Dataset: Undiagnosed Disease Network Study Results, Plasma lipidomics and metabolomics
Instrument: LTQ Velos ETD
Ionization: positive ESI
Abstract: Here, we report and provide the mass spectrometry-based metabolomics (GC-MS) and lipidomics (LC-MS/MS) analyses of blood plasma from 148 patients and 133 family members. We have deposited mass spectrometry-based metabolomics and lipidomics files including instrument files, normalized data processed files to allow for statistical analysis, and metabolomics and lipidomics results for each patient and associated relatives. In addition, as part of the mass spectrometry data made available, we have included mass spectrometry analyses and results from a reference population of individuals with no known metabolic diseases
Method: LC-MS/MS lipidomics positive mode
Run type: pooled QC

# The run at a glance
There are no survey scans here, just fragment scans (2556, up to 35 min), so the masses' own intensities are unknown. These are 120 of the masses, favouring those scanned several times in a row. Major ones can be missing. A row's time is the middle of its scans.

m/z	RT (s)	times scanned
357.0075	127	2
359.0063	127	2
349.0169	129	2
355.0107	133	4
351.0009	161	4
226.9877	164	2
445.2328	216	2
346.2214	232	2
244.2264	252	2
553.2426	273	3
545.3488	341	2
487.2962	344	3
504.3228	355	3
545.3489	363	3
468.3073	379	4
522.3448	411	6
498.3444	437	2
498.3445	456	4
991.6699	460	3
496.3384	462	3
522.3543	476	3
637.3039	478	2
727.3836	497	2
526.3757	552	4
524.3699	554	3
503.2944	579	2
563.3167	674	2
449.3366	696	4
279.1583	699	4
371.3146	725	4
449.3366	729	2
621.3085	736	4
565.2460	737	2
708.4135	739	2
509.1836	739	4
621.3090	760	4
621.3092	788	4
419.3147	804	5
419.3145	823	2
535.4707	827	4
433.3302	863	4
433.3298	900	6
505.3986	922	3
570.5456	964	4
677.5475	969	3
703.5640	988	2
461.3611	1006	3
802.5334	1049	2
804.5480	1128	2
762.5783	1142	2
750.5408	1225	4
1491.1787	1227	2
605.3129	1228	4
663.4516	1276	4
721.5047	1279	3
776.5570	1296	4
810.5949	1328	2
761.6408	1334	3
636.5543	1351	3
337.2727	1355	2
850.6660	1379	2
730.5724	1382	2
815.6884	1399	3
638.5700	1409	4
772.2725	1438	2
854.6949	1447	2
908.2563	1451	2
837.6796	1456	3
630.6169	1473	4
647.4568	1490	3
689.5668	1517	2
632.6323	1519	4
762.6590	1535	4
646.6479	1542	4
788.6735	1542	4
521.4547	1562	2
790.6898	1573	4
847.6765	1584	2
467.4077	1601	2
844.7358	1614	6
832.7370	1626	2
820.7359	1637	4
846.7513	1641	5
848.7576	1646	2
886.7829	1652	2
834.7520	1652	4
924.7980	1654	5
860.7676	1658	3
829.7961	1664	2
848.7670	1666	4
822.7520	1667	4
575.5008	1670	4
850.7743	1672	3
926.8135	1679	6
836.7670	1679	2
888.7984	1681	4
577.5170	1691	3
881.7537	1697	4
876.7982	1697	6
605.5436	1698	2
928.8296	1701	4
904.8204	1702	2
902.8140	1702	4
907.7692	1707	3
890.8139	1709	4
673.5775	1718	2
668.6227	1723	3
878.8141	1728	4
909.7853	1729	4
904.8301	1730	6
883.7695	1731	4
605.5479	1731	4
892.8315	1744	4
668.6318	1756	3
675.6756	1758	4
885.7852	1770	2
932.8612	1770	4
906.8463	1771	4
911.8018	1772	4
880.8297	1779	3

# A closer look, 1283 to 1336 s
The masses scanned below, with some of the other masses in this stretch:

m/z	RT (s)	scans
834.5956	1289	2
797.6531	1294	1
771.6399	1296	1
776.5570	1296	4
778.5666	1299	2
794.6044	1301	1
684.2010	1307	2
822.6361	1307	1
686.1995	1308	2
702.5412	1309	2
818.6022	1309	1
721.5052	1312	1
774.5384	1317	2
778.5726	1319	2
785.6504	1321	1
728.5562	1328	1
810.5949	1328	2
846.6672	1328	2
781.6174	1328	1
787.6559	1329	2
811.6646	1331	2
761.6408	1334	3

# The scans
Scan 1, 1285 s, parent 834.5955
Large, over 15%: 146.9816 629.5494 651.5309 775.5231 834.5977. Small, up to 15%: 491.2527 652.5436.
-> Ion formula probably C46H86NNaO8P+. Estimated probability 0.59.
Annotated peaks: 146.9816 C2H5NaO4P+; 629.5494 C41H73O4+; 775.5231 C43H77NaO8P+; 834.5977 C46H86NNaO8P+ (precursor)

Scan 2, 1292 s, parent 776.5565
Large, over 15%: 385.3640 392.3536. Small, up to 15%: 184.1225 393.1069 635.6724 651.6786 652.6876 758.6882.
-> Ion formula C45H79NO7P+; adduct and structure open. A better scan would help confirm this.

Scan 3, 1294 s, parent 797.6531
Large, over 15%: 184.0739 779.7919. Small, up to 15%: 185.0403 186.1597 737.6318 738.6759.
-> Ion formula probably C46H90N2O6P+. A better scan would help confirm this. Estimated probability 0.79.
Annotated peaks: 184.0739 C5H15NO4P+; 737.6318 C44H86N2O4P+

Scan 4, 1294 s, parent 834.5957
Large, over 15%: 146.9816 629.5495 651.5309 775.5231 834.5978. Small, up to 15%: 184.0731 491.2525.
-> Ion formula probably C46H86NNaO8P+. Estimated probability 0.59. Likely class: Glycerophospholipids.
Annotated peaks: 146.9816 C2H5NaO4P+; 629.5495 C41H73O4+; 775.5231 C43H77NaO8P+; 834.5978 C46H86NNaO8P+ (precursor)

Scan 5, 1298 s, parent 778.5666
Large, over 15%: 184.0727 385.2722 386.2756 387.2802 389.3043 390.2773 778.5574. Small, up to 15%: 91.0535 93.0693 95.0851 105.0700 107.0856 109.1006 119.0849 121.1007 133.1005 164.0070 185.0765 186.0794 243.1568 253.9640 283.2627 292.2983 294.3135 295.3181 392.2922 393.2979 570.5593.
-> Low-mass fragments fit 133.1005 C10H13+, 121.1007 C9H13+, 119.0849 C9H11+, 107.0856 C8H11+, 105.0700 C8H9+, 95.0851 C7H11+, 93.0693 C7H9+, 91.0535 C7H7+. Formula: undetermined. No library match.

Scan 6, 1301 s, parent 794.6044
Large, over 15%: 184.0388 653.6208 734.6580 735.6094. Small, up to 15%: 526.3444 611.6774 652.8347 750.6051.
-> Ion formula probably C46H85NO7P+.

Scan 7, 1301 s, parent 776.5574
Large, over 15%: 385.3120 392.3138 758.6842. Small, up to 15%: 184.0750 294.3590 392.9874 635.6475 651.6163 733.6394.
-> Ion formula C45H79NO7P+; adduct and structure open. Estimated probability 0.97. Likely class: Glycerophospholipids. A better scan would help confirm this.
Annotated peaks: 184.0750 C12H10NO+; 392.3138 C24H42NO3+

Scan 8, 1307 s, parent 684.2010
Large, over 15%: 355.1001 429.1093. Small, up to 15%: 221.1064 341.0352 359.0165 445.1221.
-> Reads as siloxane background ion. A better scan would help confirm this. Estimated probability 0.93.

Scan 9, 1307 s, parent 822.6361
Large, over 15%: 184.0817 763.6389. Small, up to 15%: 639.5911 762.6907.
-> Ion formula probably C48H89NO7P+. A better scan would help confirm this.

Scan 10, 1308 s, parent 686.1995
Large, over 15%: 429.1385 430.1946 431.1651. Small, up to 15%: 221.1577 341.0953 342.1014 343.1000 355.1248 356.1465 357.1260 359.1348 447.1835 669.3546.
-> Reads as siloxane background ion. A better scan would help confirm this. Estimated probability 0.93.

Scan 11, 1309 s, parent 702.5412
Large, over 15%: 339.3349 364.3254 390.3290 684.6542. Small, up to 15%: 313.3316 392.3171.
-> Ion formula C39H77NO7P+; adduct and structure open. Estimated probability 0.97. Likely class: Glycerophospholipids. A better scan would help confirm this.

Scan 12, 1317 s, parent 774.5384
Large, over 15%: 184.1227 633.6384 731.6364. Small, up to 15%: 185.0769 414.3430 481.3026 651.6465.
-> Ion formula probably C43H78NNaO7P+. A better scan would help confirm this. Much of the strong signal is not assigned to this ion.

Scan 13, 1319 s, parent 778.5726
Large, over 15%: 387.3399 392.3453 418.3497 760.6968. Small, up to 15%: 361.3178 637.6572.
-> Ion formula C45H81NO7P+; adduct and structure open. A better scan would help confirm this.

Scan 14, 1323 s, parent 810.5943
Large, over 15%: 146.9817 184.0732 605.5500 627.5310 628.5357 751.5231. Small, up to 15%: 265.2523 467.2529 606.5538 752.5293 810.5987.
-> Ion formula probably C44H86NNaO8P+. A better scan would help confirm this. Estimated probability 0.85.
Annotated peaks: 146.9817 C2H5NaO4P+; 467.2529 C23H41NaO6P+; 605.5500 C39H73O4+; 751.5231 C41H77NaO8P+; 810.5987 C44H86NNaO8P+ (precursor)

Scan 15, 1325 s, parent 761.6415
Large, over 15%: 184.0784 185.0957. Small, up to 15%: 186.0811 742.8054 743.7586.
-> Ion formula probably C43H88N2O6P+. What was isolated is the M+2 isotope of that ion.

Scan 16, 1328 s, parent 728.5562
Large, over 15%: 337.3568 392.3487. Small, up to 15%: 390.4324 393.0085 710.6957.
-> Ion formula C41H79NO7P+; adduct and structure open. A better scan would help confirm this.

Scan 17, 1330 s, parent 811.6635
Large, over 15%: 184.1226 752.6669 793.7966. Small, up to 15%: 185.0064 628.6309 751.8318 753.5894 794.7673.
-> Ion formula probably C47H92N2O6P+. A better scan would help confirm this. Much of the strong signal is not assigned to this ion.

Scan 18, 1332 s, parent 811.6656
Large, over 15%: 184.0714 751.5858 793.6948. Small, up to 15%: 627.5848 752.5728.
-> Ion formula probably C47H92N2O6P+.

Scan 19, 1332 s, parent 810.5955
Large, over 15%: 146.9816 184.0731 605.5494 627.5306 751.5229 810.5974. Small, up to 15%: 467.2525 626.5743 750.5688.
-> Ion formula probably C44H86NNaO8P+. A better scan would help confirm this. Estimated probability 0.83.
Annotated peaks: 146.9816 C2H5NaO4P+; 605.5494 C39H73O4+; 627.5306 C39H72NaO4+; 751.5229 C41H77NaO8P+; 810.5974 C44H86NNaO8P+ (precursor)

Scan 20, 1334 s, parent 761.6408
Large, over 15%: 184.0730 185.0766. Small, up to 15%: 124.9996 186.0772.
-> Likely the lipid SM 38:1;O2 (C43H87N2O6P, [M+H]+). What was isolated is the M+2 isotope of that ion. Estimated probability 0.90.

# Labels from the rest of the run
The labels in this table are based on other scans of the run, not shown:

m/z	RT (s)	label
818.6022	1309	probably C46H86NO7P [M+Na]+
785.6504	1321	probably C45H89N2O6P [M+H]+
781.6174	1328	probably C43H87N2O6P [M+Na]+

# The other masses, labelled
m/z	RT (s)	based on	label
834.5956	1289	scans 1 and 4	tentatively C46H86NNaO8P+
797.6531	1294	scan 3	tentatively C46H90N2O6P+
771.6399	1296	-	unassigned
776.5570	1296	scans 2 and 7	probably C45H79NO7P+
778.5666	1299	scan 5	unassigned
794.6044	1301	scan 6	tentatively C46H85NO7P+
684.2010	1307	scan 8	probably a siloxane background ion
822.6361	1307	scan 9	tentatively C48H89NO7P+
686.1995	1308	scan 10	probably a siloxane background ion
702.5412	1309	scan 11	probably C39H77NO7P+
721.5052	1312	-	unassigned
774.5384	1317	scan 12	tentatively C43H78NNaO7P+ (the spectrum may be mixed)
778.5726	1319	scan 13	probably C45H81NO7P+
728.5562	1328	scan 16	probably C41H79NO7P+
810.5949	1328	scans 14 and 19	tentatively C44H86NNaO8P+
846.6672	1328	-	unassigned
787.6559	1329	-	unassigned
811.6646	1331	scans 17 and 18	tentatively C47H92N2O6P+ (the spectrum may be mixed)
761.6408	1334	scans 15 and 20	perhaps an isotope peak of C43H88N2O6P+